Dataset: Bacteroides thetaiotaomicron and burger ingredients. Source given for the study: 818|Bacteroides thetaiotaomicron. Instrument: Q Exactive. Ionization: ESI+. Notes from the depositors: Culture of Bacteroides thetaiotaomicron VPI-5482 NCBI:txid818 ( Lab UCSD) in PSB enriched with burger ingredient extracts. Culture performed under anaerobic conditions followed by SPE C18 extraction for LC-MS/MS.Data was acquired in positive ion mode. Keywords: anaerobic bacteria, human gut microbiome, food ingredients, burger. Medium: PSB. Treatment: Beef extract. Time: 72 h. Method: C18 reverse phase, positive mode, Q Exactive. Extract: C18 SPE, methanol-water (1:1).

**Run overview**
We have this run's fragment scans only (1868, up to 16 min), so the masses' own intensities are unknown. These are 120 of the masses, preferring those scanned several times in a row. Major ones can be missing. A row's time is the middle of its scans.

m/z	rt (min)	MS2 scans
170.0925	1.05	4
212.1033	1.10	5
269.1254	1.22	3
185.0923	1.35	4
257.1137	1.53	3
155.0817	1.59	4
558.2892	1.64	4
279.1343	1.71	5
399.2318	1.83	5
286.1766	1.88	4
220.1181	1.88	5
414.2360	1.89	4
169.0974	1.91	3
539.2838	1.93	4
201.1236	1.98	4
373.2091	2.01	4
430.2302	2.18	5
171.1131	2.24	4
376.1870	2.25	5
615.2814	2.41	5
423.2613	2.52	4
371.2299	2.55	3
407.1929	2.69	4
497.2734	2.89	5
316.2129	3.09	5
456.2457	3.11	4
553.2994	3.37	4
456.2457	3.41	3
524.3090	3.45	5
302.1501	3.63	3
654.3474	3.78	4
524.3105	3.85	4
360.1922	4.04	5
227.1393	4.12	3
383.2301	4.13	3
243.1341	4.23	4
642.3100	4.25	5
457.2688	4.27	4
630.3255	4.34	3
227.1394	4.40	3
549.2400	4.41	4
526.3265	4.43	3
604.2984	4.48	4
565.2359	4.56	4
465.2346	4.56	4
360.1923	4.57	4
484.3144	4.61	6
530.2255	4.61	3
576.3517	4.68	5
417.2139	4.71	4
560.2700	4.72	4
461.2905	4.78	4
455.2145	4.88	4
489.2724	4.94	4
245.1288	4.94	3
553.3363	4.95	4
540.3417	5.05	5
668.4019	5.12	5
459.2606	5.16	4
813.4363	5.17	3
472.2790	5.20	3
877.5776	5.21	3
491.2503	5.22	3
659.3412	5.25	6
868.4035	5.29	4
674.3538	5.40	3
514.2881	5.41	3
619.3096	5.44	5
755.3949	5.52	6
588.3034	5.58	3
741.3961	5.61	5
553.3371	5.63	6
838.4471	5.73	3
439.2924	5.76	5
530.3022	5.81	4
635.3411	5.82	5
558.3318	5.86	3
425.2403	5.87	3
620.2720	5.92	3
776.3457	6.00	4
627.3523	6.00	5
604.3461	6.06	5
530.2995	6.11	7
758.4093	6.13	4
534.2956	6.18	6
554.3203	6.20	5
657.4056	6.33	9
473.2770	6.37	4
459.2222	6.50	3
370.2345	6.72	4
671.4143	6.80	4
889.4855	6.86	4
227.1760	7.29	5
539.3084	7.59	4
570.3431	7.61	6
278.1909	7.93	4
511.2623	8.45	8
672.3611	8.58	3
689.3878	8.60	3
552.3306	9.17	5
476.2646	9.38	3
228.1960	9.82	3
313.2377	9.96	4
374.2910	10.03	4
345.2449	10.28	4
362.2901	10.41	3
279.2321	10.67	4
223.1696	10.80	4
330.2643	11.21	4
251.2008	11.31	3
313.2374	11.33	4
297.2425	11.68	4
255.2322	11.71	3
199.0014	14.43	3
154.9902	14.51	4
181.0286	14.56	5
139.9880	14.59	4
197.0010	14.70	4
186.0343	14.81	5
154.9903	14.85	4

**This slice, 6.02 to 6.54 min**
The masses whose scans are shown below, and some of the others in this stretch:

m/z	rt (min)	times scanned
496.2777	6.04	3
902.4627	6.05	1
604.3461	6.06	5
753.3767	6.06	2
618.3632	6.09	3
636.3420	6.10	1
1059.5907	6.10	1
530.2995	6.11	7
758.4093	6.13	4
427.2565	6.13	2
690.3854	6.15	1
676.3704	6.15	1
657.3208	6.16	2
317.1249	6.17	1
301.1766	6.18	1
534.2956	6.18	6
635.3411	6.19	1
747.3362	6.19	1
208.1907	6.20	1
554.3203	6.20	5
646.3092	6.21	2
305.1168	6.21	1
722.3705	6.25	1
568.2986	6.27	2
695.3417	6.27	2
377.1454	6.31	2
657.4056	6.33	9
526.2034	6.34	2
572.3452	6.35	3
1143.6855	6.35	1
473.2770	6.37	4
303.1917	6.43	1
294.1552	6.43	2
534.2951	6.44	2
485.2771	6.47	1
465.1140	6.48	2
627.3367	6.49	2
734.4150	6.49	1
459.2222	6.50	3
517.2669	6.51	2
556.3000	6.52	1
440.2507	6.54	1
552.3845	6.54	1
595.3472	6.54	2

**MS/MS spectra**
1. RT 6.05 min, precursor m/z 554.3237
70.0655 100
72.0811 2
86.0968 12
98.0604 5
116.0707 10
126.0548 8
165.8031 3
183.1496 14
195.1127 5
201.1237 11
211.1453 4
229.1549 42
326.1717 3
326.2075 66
Low-mass fragments fit 126.0548 C6H8NO2+, 116.0707 C5H10NO2+, 86.0968 C5H12N+, 70.0655 C4H8N+. Ranked ion formulas (unconfirmed): C31H44N3O6+ 0.17.

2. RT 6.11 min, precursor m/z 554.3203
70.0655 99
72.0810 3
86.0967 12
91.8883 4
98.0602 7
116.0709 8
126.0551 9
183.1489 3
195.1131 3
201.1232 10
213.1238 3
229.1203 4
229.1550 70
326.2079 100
C26H44N5O8+; most likely C26H43N5O8 as [M+H]+. No structure assigned. Likely class: Polypeptides.
Structure candidates for C26H43N5O8 [M+H]+, most likely first: CCC(C)C(NC(=O)C1CCCN1C(=O)C1CCCN1C(=O)C(NC(=O)C(N)CC(=O)O)C(C)CC)C(=O)O (in silico) 11%; none of these 89%
Peak formulas, by exact mass: m/z 70.0655 C4H8N+; m/z 86.0967 C5H12N+; m/z 98.0602 C5H8NO+; m/z 116.0709 C5H10NO2+; m/z 126.0551 C6H8NO2+; m/z 201.1232 C9H17N2O3+; m/z 229.1550 C11H21N2O3+; m/z 326.2079 C16H28N3O4+

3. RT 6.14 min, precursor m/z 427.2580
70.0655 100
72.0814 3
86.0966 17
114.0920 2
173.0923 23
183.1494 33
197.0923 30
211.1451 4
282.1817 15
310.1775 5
Low-mass fragments fit 173.0923 C7H13N2O3+, 86.0966 C5H12N+, 70.0655 C4H8N+. Ranked ion formulas (unconfirmed): C25H35N2O4+ 0.15.

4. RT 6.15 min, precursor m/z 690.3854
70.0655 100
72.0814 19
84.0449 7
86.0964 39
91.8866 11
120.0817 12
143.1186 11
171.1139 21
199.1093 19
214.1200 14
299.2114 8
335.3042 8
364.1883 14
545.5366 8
Low-mass fragments fit 143.1186 C7H15N2O+, 86.0964 C5H12N+, 84.0449 C4H6NO+, 72.0814 C4H10N+, 70.0655 C4H8N+.

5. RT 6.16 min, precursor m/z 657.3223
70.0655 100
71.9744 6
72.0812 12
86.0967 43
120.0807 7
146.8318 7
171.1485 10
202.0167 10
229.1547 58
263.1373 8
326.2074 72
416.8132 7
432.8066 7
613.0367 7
C30H46N6NaO9+; most likely C30H46N6O9 as [M+Na]+. No structure assigned. This ion alone may not settle the call.
Peak formulas, by exact mass: m/z 70.0655 C4H8N+; m/z 72.0812 C4H10N+; m/z 86.0967 C5H12N+; m/z 120.0807 C8H10N+; m/z 171.1485 C9H19N2O+; m/z 229.1547 C11H21N2O3+; m/z 263.1373 C12H20N2NaO3+; m/z 326.2074 C16H28N3O4+

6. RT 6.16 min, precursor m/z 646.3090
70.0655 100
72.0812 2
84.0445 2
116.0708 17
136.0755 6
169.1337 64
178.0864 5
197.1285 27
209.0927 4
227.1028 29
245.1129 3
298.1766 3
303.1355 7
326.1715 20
Composition C31H44N5O10+; not identified further. Likely class: Polypeptides.
Peak formulas, by exact mass: m/z 70.0655 C4H8N+; m/z 116.0708 C5H10NO2+; m/z 136.0755 C8H10NO+; m/z 169.1337 C9H17N2O+; m/z 178.0864 C10H12NO2+; m/z 197.1285 C10H17N2O2+; m/z 209.0927 C10H13N2O3+; m/z 227.1028 C10H15N2O4+; m/z 303.1355 C16H19N2O4+; m/z 326.1715 C15H24N3O5+

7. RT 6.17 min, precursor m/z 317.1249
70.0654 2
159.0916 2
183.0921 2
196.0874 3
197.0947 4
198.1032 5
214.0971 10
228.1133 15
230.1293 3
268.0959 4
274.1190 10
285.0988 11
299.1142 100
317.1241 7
C15H17N4O4+; most likely C15H16N4O4 as [M+H]+. No structure assigned. Likely class: Pteridines and derivatives.
Peak formulas, by exact mass: m/z 198.1032 C12H12N3+; m/z 214.0971 C12H12N3O+; m/z 228.1133 C13H14N3O+ (C2H3NO3 lost); m/z 274.1190 C14H16N3O3+ (HNCO lost); m/z 285.0988 C14H13N4O3+ (CH4O lost); m/z 299.1142 C15H15N4O3+ (H2O lost); m/z 317.1241 C15H17N4O4+ precursor

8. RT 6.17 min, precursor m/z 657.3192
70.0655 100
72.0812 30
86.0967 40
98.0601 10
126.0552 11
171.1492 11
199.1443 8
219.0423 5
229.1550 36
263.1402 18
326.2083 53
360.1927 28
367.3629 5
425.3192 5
Ion formula probably C30H46N6NaO9+. This ion alone may not settle the call.
Peak formulas, by exact mass: m/z 70.0655 C4H8N+; m/z 72.0812 C4H10N+; m/z 86.0967 C5H12N+; m/z 98.0601 C5H8NO+; m/z 126.0552 C6H8NO2+; m/z 171.1492 C9H19N2O+; m/z 199.1443 C10H19N2O2+; m/z 229.1550 C11H21N2O3+

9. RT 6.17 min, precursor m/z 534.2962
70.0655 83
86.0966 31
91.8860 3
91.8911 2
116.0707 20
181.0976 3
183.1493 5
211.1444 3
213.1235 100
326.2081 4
Low-mass fragments fit 116.0707 C5H10NO2+, 86.0966 C5H12N+, 70.0655 C4H8N+. Ranked ion formulas (unconfirmed): C31H40N3O5+ 0.34.

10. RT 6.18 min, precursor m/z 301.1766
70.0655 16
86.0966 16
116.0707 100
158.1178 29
C14H25N2O5+; most likely C14H24N2O5 as [M+H]+. No structure assigned. Likely class: Carboxylic acids and derivatives.
Structure candidates for C14H24N2O5 [M+H]+, most likely first: CCC(C)C(NC(=O)C(C)O)C(=O)N1CCCC1C(=O)O (in silico) 14%; none of these 86%
Peak formulas, by exact mass: m/z 70.0655 C4H8N+; m/z 86.0966 C5H12N+; m/z 116.0707 C5H10NO2+; m/z 158.1178 C8H16NO2+

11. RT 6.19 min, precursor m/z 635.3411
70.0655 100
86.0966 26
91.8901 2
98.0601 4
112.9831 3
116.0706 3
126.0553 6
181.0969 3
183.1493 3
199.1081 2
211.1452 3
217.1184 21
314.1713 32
Comes out with scan 5, and the two masses fit one molecule, C30H46N6O9, as [M+Na]+ there and [M+H]+ here. That would make the ion C30H47N6O9+.
Peak formulas, by exact mass: m/z 70.0655 C4H8N+; m/z 86.0966 C5H12N+; m/z 126.0553 C6H8NO2+; m/z 217.1184 C9H17N2O4+; m/z 314.1713 C14H24N3O5+

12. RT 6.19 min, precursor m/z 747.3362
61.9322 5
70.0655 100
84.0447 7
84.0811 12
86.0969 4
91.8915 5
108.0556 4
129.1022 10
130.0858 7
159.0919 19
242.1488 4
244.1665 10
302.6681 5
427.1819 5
Ion formula probably C35H51N6O10S+.
Peak formulas, by exact mass: m/z 70.0655 C4H8N+; m/z 84.0447 C4H6NO+; m/z 84.0811 C5H10N+; m/z 86.0969 C5H12N+; m/z 108.0556 C5H6N3+; m/z 129.1022 C6H13N2O+; m/z 130.0858 C6H12NO2+; m/z 159.0919 C10H11N2+; m/z 244.1665 C11H22N3O3+

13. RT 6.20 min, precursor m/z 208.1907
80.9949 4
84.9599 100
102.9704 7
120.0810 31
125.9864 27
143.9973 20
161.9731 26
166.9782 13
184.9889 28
Ion formula probably C10H26NO3+. The call may need more than this one scan. Some main peaks are unassigned, so the spectrum may be mixed.

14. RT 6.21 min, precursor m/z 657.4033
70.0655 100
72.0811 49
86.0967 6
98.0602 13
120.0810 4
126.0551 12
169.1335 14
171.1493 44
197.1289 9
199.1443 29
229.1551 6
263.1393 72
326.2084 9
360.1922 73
Low-mass fragments fit 171.1493 C9H19N2O+, 126.0551 C6H8NO2+, 98.0602 C5H8NO+, 86.0967 C5H12N+, 72.0811 C4H10N+, 70.0655 C4H8N+.

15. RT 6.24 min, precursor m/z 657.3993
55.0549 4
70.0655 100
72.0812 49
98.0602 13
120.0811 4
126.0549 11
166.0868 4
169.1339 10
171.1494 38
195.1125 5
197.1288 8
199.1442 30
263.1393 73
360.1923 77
Tentatively CC(C)C(N)C(=O)NC(C(=O)NC(C(=O)N1CCCC1C(=O)N1CCCC1C(=O)NC(Cc1ccccc1)C(=O)O)C(C)C)C(C)C or a related isomer (C34H52N6O7, [M+H]+). Likely class: Polypeptides.
Peak formulas, by exact mass: m/z 70.0655 C4H8N+; m/z 72.0812 C4H10N+; m/z 98.0602 C5H8NO+; m/z 126.0549 C6H8NO2+; m/z 166.0868 C9H12NO2+; m/z 169.1339 C9H17N2O+; m/z 171.1494 C9H19N2O+; m/z 195.1125 C10H15N2O2+; m/z 197.1288 C10H17N2O2+; m/z 199.1442 C10H19N2O2+; m/z 263.1393 C14H19N2O3+; m/z 360.1923 C19H26N3O4+

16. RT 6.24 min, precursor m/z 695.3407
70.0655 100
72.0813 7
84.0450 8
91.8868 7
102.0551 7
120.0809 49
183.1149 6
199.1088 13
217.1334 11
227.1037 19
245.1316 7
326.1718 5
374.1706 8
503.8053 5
C35H47N6O9+; most likely C35H46N6O9 as [M+H]+. No structure assigned. Likely class: Polypeptides.
Structure candidates for C35H46N6O9 [M+H]+, most likely first: CC(C)C(NC(=O)C(CCC(=O)O)NC(=O)C1CCCN1C(=O)C(N)Cc1ccccc1)C(=O)NC(Cc1ccccc1)C(=O)NCC(=O)O (in silico) 20%; none of these 80%
Peak formulas, by exact mass: m/z 70.0655 C4H8N+; m/z 72.0813 C4H10N+; m/z 84.0450 C4H6NO+; m/z 102.0551 C4H8NO2+; m/z 120.0809 C8H10N+; m/z 199.1088 C9H15N2O3+; m/z 217.1334 C13H17N2O+; m/z 326.1718 C15H24N3O5+; m/z 374.1706 C19H24N3O5+

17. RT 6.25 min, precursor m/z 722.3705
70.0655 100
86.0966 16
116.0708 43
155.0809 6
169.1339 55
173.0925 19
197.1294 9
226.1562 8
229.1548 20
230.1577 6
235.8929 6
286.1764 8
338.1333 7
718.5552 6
C33H52N7O11+; most likely C33H51N7O11 as [M+H]+. No structure assigned.
Peak formulas, by exact mass: m/z 70.0655 C4H8N+; m/z 86.0966 C5H12N+; m/z 116.0708 C5H10NO2+; m/z 155.0809 C7H11N2O2+; m/z 169.1339 C9H17N2O+; m/z 173.0925 C7H13N2O3+; m/z 197.1294 C10H17N2O2+; m/z 226.1562 C11H20N3O2+; m/z 229.1548 C11H21N2O3+; m/z 286.1764 C13H24N3O4+

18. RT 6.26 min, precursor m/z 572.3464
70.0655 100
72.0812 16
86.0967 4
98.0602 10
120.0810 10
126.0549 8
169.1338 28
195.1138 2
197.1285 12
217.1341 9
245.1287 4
Tentatively CC(C)CC(NC(=O)C(Cc1ccccc1)NC(=O)C1CCCN1C(=O)C1CCCN1C(=O)C(N)C(C)C)C(=O)O or a related isomer (C30H45N5O6, [M+H]+).
Peak formulas, by exact mass: m/z 70.0655 C4H8N+; m/z 72.0812 C4H10N+; m/z 86.0967 C5H12N+; m/z 98.0602 C5H8NO+; m/z 120.0810 C8H10N+; m/z 126.0549 C6H8NO2+; m/z 169.1338 C9H17N2O+; m/z 197.1285 C10H17N2O2+; m/z 217.1341 C13H17N2O+

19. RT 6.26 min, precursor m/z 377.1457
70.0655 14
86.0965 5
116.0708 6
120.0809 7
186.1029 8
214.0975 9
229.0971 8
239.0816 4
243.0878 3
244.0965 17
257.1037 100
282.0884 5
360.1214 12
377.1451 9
[M+H]+ of C17H20N4O6; best candidate, uncertain: Riboflavin, Cc1cc2nc3c(=O)[nH]c(=O)nc-3n(CC(O)C(O)C(O)CO)c2cc1C. This scan alone may not settle the call.
Structure candidates for C17H20N4O6 [M+H]+, most likely first: Riboflavin, Cc1cc2nc3c(=O)[nH]c(=O)nc-3n(CC(O)C(O)C(O)CO)c2cc1C 61%; none of these 39%
Peak formulas, by exact mass: m/z 70.0655 C4H8N+; m/z 86.0965 C5H12N+; m/z 116.0708 C5H10NO2+; m/z 120.0809 C8H10N+; m/z 186.1029 C11H12N3+; m/z 214.0975 C12H12N3O+; m/z 229.0971 C13H13N2O2+; m/z 239.0816 C14H11N2O2+; m/z 244.0965 C14H14NO3+; m/z 257.1037 C13H13N4O2+; m/z 282.0884 C15H12N3O3+; m/z 377.1451 C17H21N4O6+ precursor

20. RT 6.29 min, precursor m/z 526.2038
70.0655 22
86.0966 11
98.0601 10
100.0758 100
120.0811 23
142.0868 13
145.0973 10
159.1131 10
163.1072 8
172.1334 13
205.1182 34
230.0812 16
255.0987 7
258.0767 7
C23H32N3O11+; most likely C23H31N3O11 as [M+H]+. No structure assigned. Likely class: Carboxylic acids and derivatives.
Structure candidates for C23H31N3O11 [M+H]+, most likely first: CC(=O)N(O)CCCCC(NC(=O)CC(O)(CC(=O)NC(Cc1ccccc1)C(=O)O)C(=O)O)C(=O)O (in silico) 15%; CC(=O)N(O)CCCCC(NC(=O)CC(O)(CC(=O)O)C(=O)NC(Cc1ccccc1)C(=O)O)C(=O)O (in silico) 7%; none of these 78%
Peak formulas, by exact mass: m/z 70.0655 C4H8N+; m/z 86.0966 C5H12N+; m/z 98.0601 C5H8NO+; m/z 100.0758 C5H10NO+; m/z 120.0811 C8H10N+; m/z 142.0868 C7H12NO2+; m/z 145.0973 C6H13N2O2+; m/z 159.1131 C7H15N2O2+; m/z 163.1072 C6H15N2O3+; m/z 172.1334 C9H18NO2+; m/z 205.1182 C8H17N2O4+; m/z 230.0812 C13H12NO3+; m/z 255.0987 C11H15N2O5+; m/z 258.0767 C14H12NO4+

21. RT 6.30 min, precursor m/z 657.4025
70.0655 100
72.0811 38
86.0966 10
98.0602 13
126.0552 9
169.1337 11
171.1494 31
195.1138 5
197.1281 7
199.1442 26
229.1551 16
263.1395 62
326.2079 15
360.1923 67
Low-mass fragments fit 171.1494 C9H19N2O+, 169.1337 C9H17N2O+, 126.0552 C6H8NO2+, 98.0602 C5H8NO+, 86.0966 C5H12N+, 72.0811 C4H10N+, 70.0655 C4H8N+.

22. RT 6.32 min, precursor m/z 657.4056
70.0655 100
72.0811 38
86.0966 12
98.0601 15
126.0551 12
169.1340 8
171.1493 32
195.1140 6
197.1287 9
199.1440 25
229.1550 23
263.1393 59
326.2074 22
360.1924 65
Low-mass fragments fit 171.1493 C9H19N2O+, 169.1340 C9H17N2O+, 126.0551 C6H8NO2+, 98.0601 C5H8NO+, 86.0966 C5H12N+, 72.0811 C4H10N+, 70.0655 C4H8N+.

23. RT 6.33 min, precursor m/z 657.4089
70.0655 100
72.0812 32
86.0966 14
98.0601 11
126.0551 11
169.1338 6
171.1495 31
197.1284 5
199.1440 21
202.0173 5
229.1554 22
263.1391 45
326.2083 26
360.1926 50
Low-mass fragments fit 171.1495 C9H19N2O+, 169.1338 C9H17N2O+, 126.0551 C6H8NO2+, 98.0601 C5H8NO+, 86.0966 C5H12N+, 72.0812 C4H10N+, 70.0655 C4H8N+.

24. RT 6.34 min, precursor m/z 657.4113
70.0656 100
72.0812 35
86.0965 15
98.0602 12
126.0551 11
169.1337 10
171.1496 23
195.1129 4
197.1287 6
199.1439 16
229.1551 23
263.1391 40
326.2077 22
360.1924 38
Low-mass fragments fit 171.1496 C9H19N2O+, 169.1337 C9H17N2O+, 126.0551 C6H8NO2+, 98.0602 C5H8NO+, 86.0965 C5H12N+, 72.0812 C4H10N+, 70.0656 C4H8N+. Ranked ion formulas (unconfirmed): C37H57N2O8+ 0.18.

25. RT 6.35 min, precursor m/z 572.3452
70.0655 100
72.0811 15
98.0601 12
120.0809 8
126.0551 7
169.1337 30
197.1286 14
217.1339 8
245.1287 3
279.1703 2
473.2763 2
Tentatively CC(C)CC(NC(=O)C(Cc1ccccc1)NC(=O)C1CCCN1C(=O)C1CCCN1C(=O)C(N)C(C)C)C(=O)O or a related isomer (C30H45N5O6, [M+H]+). Likely class: Polypeptides.
Peak formulas, by exact mass: m/z 70.0655 C4H8N+; m/z 72.0811 C4H10N+; m/z 98.0601 C5H8NO+; m/z 120.0809 C8H10N+; m/z 126.0551 C6H8NO2+; m/z 169.1337 C9H17N2O+; m/z 197.1286 C10H17N2O2+; m/z 217.1339 C13H17N2O+

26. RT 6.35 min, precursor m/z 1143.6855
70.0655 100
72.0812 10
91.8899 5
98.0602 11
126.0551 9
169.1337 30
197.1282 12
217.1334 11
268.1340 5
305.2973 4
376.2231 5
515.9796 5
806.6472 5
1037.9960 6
Comes out with scan 18, and together they fit one molecule, C30H45N5O6, as [M+H]+ there and [2M+H]+ here. Tentatively CC(C)CC(NC(=O)C(Cc1ccccc1)NC(=O)C1CCCN1C(=O)C1CCCN1C(=O)C(N)C(C)C)C(=O)O or a related isomer (C30H45N5O6, [2M+H]+). Likely class: Polypeptides. This ion alone may not settle the call.
Peak formulas, by exact mass: m/z 70.0655 C4H8N+; m/z 72.0812 C4H10N+; m/z 98.0602 C5H8NO+; m/z 126.0551 C6H8NO2+; m/z 169.1337 C9H17N2O+; m/z 197.1282 C10H17N2O2+; m/z 217.1334 C13H17N2O+; m/z 268.1340 C17H18NO2+; m/z 376.2231 C20H30N3O4+

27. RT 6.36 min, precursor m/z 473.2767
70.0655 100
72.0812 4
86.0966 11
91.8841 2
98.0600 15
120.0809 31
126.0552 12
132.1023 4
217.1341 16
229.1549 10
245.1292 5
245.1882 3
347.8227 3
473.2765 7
C25H37N4O5+; most likely C25H36N4O5 as [M+H]+. No structure assigned. Likely class: Polypeptides.
Structure candidates for C25H36N4O5 [M+H]+, most likely first: CCC(C)C(NC(=O)C1CCCN1C(=O)C(Cc1ccccc1)NC(=O)C1CCCN1)C(=O)O (in silico) 16%; CC(C)CC(NC(=O)C1CCCN1C(=O)C(Cc1ccccc1)NC(=O)C1CCCN1)C(=O)O (in silico) 5%; none of these 79%
Peak formulas, by exact mass: m/z 70.0655 C4H8N+; m/z 72.0812 C4H10N+; m/z 86.0966 C5H12N+; m/z 98.0600 C5H8NO+; m/z 120.0809 C8H10N+; m/z 126.0552 C6H8NO2+; m/z 217.1341 C13H17N2O+; m/z 229.1549 C11H21N2O3+; m/z 245.1292 C14H17N2O2+; m/z 473.2765 C25H37N4O5+ precursor

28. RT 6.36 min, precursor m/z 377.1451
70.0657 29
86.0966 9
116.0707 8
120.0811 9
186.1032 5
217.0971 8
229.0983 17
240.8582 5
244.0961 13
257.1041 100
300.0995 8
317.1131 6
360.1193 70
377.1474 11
[M+H]+ of C17H20N4O6, probably Riboflavin, Cc1cc2nc3c(=O)[nH]c(=O)nc-3n(CC(O)C(O)C(O)CO)c2cc1C.
Structure candidates for C17H20N4O6 [M+H]+, most likely first: Riboflavin, Cc1cc2nc3c(=O)[nH]c(=O)nc-3n(CC(O)C(O)C(O)CO)c2cc1C 79%; none of these 21%
Peak formulas, by exact mass: m/z 70.0657 C4H8N+; m/z 86.0966 C5H12N+; m/z 116.0707 C5H10NO2+; m/z 120.0811 C8H10N+; m/z 186.1032 C11H12N3+; m/z 217.0971 C12H13N2O2+; m/z 229.0983 C13H13N2O2+; m/z 257.1041 C13H13N4O2+ (piece *Cn1c2nc(=O)[nH]c(=O)c-2nc2cc(C)c(C)cc21); m/z 317.1131 C16H17N2O5+ (CH4N2O lost); m/z 360.1193 C17H18N3O6+ (NH3 lost); m/z 377.1474 C17H21N4O6+ precursor

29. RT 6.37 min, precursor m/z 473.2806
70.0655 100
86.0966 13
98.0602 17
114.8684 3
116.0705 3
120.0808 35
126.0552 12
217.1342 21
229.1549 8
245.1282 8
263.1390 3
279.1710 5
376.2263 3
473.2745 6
Ranked ion formulas (unconfirmed): C30H37N2O3+ 0.66. Top candidate: [M+H]+ of C30H36N2O3. Under C30H37N2O3+: peaks explained: 279.1710 C15H23N2O3+, 245.1282 C14H17N2O2+, 229.1549 C11H21N2O3+, 217.1342 C13H17N2O+, 126.0552 C6H8NO2+, 120.0808 C8H10N+, 98.0602 C5H8NO+, 86.0966 C5H12N+, 70.0655 C4H8N+.

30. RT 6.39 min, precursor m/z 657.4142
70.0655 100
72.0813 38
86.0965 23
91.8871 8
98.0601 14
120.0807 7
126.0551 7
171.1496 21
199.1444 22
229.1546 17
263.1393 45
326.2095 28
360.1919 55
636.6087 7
Low-mass fragments fit 171.1496 C9H19N2O+, 126.0551 C6H8NO2+, 120.0807 C8H10N+, 98.0601 C5H8NO+, 86.0965 C5H12N+, 72.0813 C4H10N+, 70.0655 C4H8N+.

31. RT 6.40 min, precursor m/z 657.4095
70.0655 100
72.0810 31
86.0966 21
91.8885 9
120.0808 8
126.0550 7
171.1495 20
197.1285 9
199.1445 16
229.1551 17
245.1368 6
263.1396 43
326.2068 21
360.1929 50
Low-mass fragments fit 171.1495 C9H19N2O+, 126.0550 C6H8NO2+, 120.0808 C8H10N+, 86.0966 C5H12N+, 72.0810 C4H10N+, 70.0655 C4H8N+.

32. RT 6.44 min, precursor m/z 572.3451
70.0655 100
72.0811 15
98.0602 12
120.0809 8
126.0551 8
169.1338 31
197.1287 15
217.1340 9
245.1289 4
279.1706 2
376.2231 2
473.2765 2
Tentatively CC(C)CC(NC(=O)C(Cc1ccccc1)NC(=O)C1CCCN1C(=O)C1CCCN1C(=O)C(N)C(C)C)C(=O)O or a related isomer (C30H45N5O6, [M+H]+).
Structure candidates for C30H45N5O6 [M+H]+, most likely first: CC(C)CC(NC(=O)C(Cc1ccccc1)NC(=O)C1CCCN1C(=O)C1CCCN1C(=O)C(N)C(C)C)C(=O)O 24%; CCC(C)C(NC(=O)C(Cc1ccccc1)NC(=O)C1CCCN1C(=O)C1CCCN1C(=O)C(N)C(C)C)C(=O)O (in silico) 6%; none of these 70%
Peak formulas, by exact mass: m/z 70.0655 C4H8N+; m/z 72.0811 C4H10N+; m/z 98.0602 C5H8NO+; m/z 120.0809 C8H10N+; m/z 126.0551 C6H8NO2+; m/z 169.1338 C9H17N2O+; m/z 197.1287 C10H17N2O2+; m/z 217.1340 C13H17N2O+

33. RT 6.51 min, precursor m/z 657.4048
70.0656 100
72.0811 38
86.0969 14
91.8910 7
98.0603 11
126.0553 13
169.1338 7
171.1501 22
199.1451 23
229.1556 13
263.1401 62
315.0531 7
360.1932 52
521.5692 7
Low-mass fragments fit 171.1501 C9H19N2O+, 169.1338 C9H17N2O+, 126.0553 C6H8NO2+, 98.0603 C5H8NO+, 86.0969 C5H12N+, 72.0811 C4H10N+, 70.0656 C4H8N+.

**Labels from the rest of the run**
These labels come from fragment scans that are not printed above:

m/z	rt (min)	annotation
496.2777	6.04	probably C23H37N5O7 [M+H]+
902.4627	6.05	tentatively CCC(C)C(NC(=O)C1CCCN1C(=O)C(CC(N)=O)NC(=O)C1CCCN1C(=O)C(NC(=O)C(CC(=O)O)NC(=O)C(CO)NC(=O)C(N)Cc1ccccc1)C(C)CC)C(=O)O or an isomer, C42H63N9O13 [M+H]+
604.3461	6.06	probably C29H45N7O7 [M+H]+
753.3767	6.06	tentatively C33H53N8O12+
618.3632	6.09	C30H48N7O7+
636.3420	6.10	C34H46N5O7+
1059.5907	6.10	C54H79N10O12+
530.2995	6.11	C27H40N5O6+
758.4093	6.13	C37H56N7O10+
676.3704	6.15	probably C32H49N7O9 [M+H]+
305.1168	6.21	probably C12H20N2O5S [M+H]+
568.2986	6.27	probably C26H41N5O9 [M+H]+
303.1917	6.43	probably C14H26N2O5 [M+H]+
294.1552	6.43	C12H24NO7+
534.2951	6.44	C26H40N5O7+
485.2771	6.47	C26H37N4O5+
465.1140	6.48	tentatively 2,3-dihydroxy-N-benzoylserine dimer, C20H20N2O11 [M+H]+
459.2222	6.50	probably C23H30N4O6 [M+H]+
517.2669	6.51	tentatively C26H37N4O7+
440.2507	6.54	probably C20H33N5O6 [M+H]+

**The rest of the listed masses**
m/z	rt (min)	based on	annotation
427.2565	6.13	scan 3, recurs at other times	not assigned (perhaps background, or a peak's tail)
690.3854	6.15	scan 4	not assigned
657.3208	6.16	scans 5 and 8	probably C30H46N6O9 [M+Na]+
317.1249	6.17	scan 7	probably C15H16N4O4 [M+H]+
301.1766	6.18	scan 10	probably C14H24N2O5 [M+H]+
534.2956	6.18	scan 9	not assigned
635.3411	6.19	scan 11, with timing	probably [M+H]+ of the molecule that gives 657.3208 (C30H46N6O9)
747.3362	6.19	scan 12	tentatively C35H51N6O10S+
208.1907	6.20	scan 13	tentatively C10H26NO3+ (the spectrum may be mixed)
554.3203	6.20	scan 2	probably C26H43N5O8 [M+H]+
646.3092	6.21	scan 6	C31H44N5O10+
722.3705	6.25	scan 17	probably C33H51N7O11 [M+H]+
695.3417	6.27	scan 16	probably C35H46N6O9 [M+H]+
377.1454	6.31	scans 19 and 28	likely Riboflavin, C17H20N4O6 [M+H]+
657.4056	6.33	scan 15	tentatively CC(C)C(N)C(=O)NC(C(=O)NC(C(=O)N1CCCC1C(=O)N1CCCC1C(=O)NC(Cc1ccccc1)C(=O)O)C(C)C)C(C)C or an isomer, C34H52N6O7 [M+H]+
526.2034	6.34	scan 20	probably C23H31N3O11 [M+H]+
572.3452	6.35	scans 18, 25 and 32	tentatively CC(C)CC(NC(=O)C(Cc1ccccc1)NC(=O)C1CCCN1C(=O)C1CCCN1C(=O)C(N)C(C)C)C(=O)O or an isomer, C30H45N5O6 [M+H]+
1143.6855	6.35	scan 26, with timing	probably [2M+H]+ of the molecule that gives 572.3452 (C30H45N5O6)
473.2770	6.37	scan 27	probably C25H36N4O5 [M+H]+
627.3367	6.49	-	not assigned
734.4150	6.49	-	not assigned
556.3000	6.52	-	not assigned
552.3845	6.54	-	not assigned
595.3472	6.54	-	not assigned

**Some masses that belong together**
- At 6.16 min, 2 masses probably come from one molecule, C30H46N6O9: 657.3208 [M+Na]+ and 635.3411 [M+H]+.
- At 6.35 min, 2 masses probably come from one molecule, tentatively CC(C)CC(NC(=O)C(Cc1ccccc1)NC(=O)C1CCCN1C(=O)C1CCCN1C(=O)C(N)C(C)C)C(=O)O or an isomer (C30H45N5O6): 572.3452 [M+H]+ and 1143.6855 [2M+H]+.